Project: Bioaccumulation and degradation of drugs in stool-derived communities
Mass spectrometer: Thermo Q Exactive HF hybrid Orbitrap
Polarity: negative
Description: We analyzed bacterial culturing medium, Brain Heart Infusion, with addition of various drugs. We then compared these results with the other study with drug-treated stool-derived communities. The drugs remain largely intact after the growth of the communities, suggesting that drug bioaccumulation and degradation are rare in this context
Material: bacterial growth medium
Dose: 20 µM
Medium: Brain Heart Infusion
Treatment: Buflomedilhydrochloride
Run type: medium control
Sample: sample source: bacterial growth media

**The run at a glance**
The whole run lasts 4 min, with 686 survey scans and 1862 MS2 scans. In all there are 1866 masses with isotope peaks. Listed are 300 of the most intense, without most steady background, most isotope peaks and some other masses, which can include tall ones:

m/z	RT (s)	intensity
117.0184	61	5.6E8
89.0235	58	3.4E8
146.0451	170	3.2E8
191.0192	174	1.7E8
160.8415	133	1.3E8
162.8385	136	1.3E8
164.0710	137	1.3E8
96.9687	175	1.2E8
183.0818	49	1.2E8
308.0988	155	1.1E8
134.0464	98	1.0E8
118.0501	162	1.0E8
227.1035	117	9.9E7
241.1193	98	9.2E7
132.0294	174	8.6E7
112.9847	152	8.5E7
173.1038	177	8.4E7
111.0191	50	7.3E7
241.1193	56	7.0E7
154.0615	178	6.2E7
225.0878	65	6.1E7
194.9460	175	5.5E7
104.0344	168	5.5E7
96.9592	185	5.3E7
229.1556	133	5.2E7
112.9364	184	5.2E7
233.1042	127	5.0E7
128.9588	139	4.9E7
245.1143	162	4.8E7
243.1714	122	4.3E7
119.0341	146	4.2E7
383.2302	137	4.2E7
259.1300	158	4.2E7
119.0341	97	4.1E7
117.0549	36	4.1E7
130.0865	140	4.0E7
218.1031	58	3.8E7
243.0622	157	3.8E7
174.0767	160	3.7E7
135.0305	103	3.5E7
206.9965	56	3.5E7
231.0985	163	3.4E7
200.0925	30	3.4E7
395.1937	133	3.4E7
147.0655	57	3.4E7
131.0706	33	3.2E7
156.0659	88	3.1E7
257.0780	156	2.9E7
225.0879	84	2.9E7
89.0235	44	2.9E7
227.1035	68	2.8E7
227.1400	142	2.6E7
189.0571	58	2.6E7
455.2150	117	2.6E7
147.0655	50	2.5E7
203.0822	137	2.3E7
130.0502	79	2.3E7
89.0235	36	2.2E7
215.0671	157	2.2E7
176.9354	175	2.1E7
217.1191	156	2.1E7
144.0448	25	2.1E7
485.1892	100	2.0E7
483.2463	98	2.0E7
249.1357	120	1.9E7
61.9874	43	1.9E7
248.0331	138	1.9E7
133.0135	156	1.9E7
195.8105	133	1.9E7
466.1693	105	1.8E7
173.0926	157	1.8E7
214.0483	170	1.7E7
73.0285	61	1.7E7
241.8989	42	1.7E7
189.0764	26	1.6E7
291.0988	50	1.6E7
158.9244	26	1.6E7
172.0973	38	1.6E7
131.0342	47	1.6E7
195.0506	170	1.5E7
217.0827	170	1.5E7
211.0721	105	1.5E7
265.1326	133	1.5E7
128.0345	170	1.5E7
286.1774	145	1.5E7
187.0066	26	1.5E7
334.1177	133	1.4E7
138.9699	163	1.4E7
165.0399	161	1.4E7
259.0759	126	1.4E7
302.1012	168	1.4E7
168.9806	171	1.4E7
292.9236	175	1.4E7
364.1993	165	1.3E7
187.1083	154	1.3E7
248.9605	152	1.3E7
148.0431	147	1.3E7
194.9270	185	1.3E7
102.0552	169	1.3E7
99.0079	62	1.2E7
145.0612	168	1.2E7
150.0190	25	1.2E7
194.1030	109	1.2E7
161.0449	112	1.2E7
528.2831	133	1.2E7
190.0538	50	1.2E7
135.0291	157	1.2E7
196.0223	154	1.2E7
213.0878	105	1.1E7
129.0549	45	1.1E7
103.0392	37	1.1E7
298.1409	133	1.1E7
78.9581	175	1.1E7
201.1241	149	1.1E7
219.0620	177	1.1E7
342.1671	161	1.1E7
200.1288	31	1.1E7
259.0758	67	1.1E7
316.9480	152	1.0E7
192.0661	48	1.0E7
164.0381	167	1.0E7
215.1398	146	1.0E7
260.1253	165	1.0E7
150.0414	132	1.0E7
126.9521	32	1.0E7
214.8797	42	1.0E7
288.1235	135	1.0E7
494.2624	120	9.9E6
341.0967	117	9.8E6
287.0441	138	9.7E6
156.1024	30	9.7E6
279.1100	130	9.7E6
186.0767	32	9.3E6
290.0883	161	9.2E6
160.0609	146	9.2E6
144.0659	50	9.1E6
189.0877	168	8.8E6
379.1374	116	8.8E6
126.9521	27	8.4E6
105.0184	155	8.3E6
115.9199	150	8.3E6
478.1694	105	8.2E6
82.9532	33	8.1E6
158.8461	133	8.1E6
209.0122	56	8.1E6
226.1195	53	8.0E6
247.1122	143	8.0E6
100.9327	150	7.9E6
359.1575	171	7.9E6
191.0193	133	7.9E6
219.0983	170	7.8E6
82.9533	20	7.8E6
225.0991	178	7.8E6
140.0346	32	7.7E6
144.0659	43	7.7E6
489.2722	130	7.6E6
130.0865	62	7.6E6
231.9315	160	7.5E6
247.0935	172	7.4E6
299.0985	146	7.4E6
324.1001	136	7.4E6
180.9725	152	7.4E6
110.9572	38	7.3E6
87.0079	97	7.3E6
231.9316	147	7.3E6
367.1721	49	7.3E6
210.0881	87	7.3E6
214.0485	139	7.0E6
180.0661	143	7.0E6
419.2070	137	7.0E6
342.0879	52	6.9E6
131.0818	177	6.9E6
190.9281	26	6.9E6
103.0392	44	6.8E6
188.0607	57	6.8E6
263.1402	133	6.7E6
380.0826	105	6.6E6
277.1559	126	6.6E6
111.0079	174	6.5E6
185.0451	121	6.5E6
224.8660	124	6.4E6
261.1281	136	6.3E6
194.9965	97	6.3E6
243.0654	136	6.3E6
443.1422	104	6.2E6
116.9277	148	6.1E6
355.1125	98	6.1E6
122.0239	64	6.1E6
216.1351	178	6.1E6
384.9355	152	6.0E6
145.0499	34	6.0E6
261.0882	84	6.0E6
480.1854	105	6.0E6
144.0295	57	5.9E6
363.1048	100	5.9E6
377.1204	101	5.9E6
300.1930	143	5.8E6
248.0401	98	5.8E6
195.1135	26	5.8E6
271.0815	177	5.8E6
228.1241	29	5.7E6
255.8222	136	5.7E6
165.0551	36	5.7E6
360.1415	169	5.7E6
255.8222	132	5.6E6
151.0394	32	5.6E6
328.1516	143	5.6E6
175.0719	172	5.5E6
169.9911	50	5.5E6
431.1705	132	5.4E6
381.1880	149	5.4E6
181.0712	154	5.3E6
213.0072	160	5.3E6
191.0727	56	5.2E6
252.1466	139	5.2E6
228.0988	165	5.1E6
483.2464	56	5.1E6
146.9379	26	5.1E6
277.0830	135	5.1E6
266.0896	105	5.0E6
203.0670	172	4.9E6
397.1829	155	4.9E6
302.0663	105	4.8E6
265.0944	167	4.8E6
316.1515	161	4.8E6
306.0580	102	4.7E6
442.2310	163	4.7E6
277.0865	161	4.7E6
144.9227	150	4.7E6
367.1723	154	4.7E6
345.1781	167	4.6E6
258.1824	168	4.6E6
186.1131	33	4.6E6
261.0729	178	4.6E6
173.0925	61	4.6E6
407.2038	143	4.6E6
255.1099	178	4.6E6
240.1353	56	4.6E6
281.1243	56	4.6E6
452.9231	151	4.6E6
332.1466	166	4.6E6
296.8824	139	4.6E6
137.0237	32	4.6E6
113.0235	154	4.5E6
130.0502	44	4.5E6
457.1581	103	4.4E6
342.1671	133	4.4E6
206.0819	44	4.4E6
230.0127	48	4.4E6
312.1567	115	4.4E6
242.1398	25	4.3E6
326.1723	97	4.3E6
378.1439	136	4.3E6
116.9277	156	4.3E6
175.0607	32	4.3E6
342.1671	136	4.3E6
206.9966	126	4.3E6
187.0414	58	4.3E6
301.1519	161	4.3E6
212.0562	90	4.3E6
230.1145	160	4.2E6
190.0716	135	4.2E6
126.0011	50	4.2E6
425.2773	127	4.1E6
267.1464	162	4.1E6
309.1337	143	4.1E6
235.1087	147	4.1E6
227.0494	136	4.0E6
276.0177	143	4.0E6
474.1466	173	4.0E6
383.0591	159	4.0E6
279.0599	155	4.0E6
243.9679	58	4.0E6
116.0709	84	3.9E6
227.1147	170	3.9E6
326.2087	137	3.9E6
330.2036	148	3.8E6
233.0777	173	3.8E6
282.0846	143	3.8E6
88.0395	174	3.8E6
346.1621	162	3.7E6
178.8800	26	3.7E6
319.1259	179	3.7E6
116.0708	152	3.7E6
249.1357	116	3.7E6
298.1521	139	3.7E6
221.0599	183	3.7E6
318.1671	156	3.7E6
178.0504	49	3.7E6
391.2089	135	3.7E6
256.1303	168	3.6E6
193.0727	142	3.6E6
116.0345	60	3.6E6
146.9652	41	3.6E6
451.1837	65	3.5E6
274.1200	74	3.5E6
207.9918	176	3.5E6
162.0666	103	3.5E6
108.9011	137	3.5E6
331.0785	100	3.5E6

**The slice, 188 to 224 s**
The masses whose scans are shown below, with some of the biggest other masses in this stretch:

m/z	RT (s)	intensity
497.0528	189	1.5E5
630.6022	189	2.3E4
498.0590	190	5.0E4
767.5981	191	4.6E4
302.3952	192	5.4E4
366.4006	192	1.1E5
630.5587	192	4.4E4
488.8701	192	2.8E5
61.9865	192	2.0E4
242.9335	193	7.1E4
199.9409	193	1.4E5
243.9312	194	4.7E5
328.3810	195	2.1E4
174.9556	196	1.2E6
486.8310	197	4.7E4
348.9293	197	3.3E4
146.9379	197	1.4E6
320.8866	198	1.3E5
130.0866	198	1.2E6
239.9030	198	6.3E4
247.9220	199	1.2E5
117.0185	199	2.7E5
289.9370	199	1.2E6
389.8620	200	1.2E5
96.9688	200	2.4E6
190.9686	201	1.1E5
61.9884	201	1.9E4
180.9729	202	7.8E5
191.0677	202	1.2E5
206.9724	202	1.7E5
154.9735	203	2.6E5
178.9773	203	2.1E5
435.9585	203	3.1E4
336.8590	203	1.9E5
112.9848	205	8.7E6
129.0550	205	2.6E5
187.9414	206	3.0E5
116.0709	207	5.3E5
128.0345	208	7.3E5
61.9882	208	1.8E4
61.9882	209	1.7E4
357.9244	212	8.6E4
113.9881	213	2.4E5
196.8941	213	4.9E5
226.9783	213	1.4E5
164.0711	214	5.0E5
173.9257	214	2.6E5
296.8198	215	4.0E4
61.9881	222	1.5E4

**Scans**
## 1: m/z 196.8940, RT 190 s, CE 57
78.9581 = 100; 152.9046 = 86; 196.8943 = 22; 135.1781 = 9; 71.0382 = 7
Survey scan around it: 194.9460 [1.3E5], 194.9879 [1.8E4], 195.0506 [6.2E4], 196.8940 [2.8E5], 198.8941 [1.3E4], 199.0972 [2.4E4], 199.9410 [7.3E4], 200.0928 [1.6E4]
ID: Reads as inorganic or metal-containing ion. This scan alone may not settle the call. Confidence 0.78.

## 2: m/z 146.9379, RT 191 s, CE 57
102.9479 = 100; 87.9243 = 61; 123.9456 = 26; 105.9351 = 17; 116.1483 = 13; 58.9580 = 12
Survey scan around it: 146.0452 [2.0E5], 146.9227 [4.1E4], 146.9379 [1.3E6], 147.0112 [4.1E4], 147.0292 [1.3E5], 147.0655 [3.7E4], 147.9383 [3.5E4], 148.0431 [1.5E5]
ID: Likely iron adduct ion: FeC2H3O4-. Confidence 0.96.

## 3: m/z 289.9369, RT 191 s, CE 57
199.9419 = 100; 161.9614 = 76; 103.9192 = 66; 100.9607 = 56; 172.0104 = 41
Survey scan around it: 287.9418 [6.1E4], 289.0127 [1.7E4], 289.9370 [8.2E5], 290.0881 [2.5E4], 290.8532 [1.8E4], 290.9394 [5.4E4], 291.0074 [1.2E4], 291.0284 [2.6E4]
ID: Reads as inorganic or metal-containing ion. Confidence 0.65.

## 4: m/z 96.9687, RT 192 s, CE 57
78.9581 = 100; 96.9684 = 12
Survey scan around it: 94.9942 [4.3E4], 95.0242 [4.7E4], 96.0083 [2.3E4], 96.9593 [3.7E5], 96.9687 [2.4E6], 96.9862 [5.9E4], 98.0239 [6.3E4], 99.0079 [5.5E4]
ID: Ion formula probably CH2ClO3-. This scan alone may not settle the call. Confidence 0.79.
Peak formulas, by exact mass: 96.9684: precursor; 78.9581: CClO2- (loss of H2O)

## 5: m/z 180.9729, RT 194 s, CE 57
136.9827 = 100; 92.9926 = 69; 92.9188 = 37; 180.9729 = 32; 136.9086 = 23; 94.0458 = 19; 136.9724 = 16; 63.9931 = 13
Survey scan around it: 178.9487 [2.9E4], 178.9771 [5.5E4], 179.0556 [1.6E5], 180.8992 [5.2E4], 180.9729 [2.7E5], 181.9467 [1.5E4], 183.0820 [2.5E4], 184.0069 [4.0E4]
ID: Likely Trifluoroacetic acid, O=C(O)C(F)(F)F (C2HF3O2, [M-H+HCOONa]-). Confidence 0.76. Likely class: Carboxylic acids and derivatives. Another ion of the same compound would help confirm this.
Peak formulas, by exact mass: 180.9729: precursor; 136.9827: C2HF3NaO2- (loss of CO2)

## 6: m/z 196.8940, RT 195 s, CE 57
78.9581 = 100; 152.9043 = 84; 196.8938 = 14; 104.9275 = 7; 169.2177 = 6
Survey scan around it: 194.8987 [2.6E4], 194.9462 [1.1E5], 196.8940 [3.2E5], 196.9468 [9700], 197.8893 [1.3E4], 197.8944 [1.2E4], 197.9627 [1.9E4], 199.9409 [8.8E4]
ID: Reads as inorganic or metal-containing ion. This scan alone may not settle the call. Confidence 0.78.

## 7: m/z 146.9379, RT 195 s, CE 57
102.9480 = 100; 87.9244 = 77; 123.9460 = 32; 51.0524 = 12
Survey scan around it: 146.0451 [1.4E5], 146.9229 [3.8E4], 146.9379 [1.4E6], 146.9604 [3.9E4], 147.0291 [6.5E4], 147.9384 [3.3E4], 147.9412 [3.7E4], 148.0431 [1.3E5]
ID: Likely iron adduct ion: FeC2H3O4-. Confidence 0.96.

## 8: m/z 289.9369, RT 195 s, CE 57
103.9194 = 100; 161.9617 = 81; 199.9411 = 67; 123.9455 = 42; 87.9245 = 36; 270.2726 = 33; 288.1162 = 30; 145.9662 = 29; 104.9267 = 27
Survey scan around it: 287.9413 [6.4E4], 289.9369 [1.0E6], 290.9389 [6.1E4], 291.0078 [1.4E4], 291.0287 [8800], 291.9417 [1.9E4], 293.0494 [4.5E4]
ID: Reads as inorganic or metal-containing ion. Confidence 0.80.

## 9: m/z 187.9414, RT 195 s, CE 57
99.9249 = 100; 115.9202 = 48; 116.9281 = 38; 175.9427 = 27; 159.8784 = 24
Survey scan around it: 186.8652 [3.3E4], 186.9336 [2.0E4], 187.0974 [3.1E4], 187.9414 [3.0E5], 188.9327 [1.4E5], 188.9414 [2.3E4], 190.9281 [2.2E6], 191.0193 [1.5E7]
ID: Reads as inorganic or metal-containing ion. Confidence 0.80.

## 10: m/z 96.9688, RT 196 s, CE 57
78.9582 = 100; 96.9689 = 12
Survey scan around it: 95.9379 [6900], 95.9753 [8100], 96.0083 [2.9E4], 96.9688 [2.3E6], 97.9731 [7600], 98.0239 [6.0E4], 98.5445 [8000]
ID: Ion formula probably CH2ClO3-. This scan alone may not settle the call. Confidence 0.79.
Peak formulas, by exact mass: 96.9689: precursor; 78.9582: CClO2- (loss of H2O)

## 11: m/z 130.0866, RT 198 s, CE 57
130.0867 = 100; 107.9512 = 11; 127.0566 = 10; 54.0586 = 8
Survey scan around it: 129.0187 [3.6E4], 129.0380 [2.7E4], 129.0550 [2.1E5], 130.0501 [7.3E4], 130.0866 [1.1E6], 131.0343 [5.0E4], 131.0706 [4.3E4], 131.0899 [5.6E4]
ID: Ion formula probably C6H12NO2-.

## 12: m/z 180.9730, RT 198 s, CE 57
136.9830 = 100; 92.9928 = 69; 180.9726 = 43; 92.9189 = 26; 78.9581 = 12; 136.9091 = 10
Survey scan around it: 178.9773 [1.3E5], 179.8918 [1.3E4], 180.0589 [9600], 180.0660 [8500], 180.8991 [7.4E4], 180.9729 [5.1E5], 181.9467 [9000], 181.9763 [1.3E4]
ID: Likely Trifluoroacetic acid, O=C(O)C(F)(F)F (C2HF3O2, [M-H+HCOONa]-). Confidence 0.73. Likely class: Carboxylic acids and derivatives. Another ion of the same compound would help confirm this.
Peak formulas, by exact mass: 180.9726: precursor; 136.9830: C2HF3NaO2- (loss of CO2)

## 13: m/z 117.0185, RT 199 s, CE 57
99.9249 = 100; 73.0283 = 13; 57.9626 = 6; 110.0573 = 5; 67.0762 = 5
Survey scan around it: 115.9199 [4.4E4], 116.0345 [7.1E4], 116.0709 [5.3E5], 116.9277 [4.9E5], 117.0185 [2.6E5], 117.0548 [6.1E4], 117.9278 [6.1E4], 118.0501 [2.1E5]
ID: Ion formula probably C4H5O4-. The spectrum may be mixed.

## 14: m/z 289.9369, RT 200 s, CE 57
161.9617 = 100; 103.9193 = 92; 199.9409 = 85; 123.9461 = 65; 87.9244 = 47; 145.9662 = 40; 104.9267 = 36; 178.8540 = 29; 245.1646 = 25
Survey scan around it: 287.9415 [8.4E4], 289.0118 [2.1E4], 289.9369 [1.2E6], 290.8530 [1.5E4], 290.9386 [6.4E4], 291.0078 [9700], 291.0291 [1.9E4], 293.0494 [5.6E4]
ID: Reads as inorganic or metal-containing ion. Confidence 0.80.

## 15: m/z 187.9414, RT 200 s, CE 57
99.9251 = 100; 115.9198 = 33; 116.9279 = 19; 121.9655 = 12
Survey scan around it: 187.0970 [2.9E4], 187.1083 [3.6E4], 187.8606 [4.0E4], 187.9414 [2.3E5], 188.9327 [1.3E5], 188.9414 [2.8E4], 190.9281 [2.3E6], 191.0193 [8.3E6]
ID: Reads as inorganic or metal-containing ion. Confidence 0.80.

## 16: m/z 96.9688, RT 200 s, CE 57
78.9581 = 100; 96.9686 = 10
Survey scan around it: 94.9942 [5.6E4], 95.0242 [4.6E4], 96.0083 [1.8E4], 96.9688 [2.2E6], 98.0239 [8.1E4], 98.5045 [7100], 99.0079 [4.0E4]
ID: Ion formula probably CH2ClO3-. This scan alone may not settle the call. Confidence 0.79.
Peak formulas, by exact mass: 96.9686: precursor; 78.9581: CClO2- (loss of H2O)

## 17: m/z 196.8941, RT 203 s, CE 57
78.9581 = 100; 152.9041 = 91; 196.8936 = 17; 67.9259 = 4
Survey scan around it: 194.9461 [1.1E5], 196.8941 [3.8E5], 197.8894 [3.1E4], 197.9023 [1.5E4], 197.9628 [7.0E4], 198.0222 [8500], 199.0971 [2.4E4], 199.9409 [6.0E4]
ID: Reads as inorganic or metal-containing ion. This scan alone may not settle the call. Confidence 0.77.

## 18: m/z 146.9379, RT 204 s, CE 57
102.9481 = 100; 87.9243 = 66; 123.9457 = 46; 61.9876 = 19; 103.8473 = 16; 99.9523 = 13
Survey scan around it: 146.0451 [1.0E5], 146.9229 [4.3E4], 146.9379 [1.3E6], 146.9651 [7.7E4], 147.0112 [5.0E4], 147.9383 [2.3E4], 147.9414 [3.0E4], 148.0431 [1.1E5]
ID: Reads as inorganic or metal-containing ion. Confidence 0.80.

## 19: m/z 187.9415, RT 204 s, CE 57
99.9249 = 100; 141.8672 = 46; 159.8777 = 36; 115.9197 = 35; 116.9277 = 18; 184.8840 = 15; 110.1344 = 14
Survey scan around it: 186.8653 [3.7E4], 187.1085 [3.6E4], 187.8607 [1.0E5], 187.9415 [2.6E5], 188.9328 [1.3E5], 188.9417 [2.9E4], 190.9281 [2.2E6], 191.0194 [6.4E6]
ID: Reads as inorganic or metal-containing ion. Confidence 0.80.

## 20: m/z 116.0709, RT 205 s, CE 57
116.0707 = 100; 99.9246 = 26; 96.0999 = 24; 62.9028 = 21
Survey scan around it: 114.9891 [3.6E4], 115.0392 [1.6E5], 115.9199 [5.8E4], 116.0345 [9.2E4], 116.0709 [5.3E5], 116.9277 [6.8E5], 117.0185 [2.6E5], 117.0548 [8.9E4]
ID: Ion formula probably C5H10NO2-.

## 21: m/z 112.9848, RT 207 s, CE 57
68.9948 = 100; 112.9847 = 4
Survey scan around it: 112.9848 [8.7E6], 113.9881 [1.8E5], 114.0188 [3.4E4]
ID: Likely Trifluoroacetic acid, O=C(O)C(F)(F)F (C2HF3O2, [M-H]-). This scan alone may not settle the call. Confidence 0.77.
Peak formulas, by exact mass: 112.9847: precursor; 68.9948: CF3- (loss of CO2)
Chance of each structure for C2HF3O2 [M-H]-: Trifluoroacetic acid, O=C(O)C(F)(F)F, p=0.77; none of these, p=0.23

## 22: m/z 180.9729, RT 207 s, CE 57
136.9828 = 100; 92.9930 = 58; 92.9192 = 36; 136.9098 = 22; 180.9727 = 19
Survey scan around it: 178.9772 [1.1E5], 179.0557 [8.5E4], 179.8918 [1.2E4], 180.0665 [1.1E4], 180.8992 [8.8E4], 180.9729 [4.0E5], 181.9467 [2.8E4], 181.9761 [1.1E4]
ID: Reads as inorganic or metal-containing ion. Confidence 0.80.

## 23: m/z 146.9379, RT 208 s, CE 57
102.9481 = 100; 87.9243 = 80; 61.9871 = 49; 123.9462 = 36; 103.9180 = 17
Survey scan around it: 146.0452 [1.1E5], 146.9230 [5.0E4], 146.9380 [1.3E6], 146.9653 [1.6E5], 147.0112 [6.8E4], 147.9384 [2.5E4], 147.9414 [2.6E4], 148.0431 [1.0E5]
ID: Reads as inorganic or metal-containing ion. Confidence 0.80.

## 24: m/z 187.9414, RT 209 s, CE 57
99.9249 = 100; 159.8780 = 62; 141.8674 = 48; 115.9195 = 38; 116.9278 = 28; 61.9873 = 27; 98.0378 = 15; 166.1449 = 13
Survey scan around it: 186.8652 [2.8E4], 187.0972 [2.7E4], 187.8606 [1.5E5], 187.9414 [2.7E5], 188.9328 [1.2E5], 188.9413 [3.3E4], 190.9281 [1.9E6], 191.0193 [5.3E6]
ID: Reads as inorganic or metal-containing ion. Confidence 0.80.

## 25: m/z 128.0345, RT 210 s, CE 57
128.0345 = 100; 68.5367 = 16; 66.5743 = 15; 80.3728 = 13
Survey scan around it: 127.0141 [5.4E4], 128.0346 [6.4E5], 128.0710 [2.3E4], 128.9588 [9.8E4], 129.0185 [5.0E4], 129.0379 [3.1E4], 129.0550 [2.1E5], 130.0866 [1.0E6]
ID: Composition C5H6NO3-; not identified further. This scan alone may not settle the call.

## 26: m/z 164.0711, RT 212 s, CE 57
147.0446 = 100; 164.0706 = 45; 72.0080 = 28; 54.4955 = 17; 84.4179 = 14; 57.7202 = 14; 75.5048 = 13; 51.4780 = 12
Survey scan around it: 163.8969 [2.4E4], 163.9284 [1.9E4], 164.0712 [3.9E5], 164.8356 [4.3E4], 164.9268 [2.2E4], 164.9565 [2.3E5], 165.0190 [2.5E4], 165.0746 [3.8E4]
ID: Phenylalanine, NC(Cc1ccccc1)C(=O)O; C9H11NO2, [M-H]-. No standard was run. Confidence 0.97. Likely class: Carboxylic acids and derivatives.
Peak formulas, by exact mass: 164.0706: precursor; 147.0446: C9H7O2- (loss of NH3); 72.0080: C2H2NO2- (loss of C7H8)
Chance of each structure for C9H11NO2 [M-H]-: Phenylalanine, NC(Cc1ccccc1)C(=O)O, p=0.97; none of these, p=0.03

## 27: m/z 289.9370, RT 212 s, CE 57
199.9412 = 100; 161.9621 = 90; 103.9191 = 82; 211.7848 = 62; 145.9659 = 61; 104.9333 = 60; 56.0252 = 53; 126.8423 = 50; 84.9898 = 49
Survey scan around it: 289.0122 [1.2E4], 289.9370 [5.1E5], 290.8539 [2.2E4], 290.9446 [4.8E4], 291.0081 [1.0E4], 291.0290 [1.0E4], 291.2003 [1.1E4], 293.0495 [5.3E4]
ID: Reads as inorganic or metal-containing ion. Confidence 0.65.

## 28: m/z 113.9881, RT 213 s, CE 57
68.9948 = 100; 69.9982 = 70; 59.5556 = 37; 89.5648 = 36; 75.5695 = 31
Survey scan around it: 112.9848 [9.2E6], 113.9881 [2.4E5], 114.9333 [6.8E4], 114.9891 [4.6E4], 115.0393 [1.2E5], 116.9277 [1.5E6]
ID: Ion formula probably C2F3O2-. What was isolated is the M+1 isotope of that ion.

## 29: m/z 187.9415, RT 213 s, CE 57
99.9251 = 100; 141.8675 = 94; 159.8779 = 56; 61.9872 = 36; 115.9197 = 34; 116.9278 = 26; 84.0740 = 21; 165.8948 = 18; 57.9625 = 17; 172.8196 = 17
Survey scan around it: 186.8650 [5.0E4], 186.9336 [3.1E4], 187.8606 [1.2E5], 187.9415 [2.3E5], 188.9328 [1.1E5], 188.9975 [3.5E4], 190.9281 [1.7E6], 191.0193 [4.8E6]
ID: Reads as inorganic or metal-containing ion. Confidence 0.80.

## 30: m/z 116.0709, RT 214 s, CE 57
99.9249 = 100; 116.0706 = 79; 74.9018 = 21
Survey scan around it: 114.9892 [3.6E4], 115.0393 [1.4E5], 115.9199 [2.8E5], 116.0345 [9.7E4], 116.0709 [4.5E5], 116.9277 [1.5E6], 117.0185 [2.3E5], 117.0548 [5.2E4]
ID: Ion formula probably C5H10NO2-. This scan alone may not settle the call.

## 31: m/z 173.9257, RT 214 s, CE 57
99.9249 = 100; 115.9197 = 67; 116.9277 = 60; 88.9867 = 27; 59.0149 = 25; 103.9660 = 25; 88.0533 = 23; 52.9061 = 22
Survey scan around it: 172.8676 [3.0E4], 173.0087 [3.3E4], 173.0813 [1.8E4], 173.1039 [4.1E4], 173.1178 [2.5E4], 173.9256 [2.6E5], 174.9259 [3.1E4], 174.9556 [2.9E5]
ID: Reads as metal adduct ion. Confidence 0.86.

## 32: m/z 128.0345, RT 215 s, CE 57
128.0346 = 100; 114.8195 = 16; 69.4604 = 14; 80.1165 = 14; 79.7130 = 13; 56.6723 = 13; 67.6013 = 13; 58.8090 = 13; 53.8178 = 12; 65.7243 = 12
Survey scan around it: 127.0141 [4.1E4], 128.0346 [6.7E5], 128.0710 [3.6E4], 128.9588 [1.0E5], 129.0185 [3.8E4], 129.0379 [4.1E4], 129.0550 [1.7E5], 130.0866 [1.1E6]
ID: Composition C5H6NO3-; not identified further. This scan alone may not settle the call. Much of the strong signal is not assigned to this ion.

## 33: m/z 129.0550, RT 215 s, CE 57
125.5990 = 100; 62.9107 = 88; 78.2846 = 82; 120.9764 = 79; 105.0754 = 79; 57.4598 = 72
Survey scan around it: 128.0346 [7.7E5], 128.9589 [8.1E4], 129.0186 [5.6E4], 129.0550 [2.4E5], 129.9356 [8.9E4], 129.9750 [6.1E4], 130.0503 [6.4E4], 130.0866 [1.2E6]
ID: Ion formula probably C6H9O3-. Much of the strong signal is not assigned to this ion.

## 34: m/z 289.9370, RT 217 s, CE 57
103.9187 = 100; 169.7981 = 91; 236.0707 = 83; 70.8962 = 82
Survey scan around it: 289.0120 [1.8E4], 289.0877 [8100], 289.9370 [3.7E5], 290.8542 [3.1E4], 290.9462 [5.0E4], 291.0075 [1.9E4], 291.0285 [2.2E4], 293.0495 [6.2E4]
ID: Reads as inorganic or metal-containing ion. Confidence 0.65.

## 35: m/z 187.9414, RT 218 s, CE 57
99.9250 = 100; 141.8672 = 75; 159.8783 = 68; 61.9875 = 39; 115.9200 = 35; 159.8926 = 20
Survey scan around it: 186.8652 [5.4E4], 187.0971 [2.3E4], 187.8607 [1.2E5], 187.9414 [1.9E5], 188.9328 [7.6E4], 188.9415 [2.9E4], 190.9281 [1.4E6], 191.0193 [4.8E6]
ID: Reads as inorganic or metal-containing ion. This scan alone may not settle the call. Confidence 0.78.

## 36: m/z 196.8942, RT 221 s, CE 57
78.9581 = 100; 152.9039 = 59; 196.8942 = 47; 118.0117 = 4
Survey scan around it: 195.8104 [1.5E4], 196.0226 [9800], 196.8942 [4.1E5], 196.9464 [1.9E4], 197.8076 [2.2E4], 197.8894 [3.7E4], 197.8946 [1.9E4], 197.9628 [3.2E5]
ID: Reads as inorganic or metal-containing ion. Confidence 0.65.

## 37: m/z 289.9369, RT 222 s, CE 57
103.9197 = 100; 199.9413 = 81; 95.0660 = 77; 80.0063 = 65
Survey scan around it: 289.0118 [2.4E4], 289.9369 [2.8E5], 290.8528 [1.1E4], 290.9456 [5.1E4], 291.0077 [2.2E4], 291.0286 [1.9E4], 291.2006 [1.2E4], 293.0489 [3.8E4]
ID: Reads as inorganic or metal-containing ion. This scan alone may not settle the call. Confidence 0.78.

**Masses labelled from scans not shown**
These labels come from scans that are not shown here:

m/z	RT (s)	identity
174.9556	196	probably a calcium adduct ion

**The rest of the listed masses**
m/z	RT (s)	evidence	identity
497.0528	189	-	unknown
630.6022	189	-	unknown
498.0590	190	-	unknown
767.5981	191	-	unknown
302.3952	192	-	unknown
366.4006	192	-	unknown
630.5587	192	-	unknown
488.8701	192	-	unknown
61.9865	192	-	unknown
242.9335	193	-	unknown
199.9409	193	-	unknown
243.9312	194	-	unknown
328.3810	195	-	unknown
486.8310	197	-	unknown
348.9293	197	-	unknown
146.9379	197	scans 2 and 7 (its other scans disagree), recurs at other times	probably an iron adduct ion (perhaps background, or a peak's tail)
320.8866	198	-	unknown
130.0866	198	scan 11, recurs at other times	tentatively C6H12NO2- (perhaps background, or a peak's tail)
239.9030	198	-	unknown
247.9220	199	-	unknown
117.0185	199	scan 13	tentatively C4H5O4- (the spectrum may be mixed)
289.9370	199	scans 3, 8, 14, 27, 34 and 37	probably an inorganic or metal-containing ion
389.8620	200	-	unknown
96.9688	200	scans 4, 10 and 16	tentatively CH2ClO3-
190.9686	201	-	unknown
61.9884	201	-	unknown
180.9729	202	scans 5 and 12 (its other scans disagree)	likely Trifluoroacetic acid, C2HF3O2 [M-H+HCOONa]-, usually a lab contaminant
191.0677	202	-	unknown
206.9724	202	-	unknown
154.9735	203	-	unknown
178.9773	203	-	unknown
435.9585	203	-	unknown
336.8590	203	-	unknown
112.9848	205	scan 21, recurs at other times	likely Trifluoroacetic acid, C2HF3O2 [M-H]-, usually a lab contaminant (perhaps background, or a peak's tail)
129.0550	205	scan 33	tentatively C6H9O3- (the spectrum may be mixed)
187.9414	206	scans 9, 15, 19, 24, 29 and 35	probably an inorganic or metal-containing ion
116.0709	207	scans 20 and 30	tentatively C5H10NO2-
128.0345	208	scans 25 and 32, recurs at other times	probably C5H6NO3- (perhaps background, or a peak's tail)
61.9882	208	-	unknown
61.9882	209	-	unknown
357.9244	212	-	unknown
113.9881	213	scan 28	perhaps an isotope peak of C2F3O2-
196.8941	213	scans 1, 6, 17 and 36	probably an inorganic or metal-containing ion
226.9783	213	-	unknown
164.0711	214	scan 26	Phenylalanine, C9H11NO2 [M-H]-
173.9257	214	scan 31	probably a metal adduct ion
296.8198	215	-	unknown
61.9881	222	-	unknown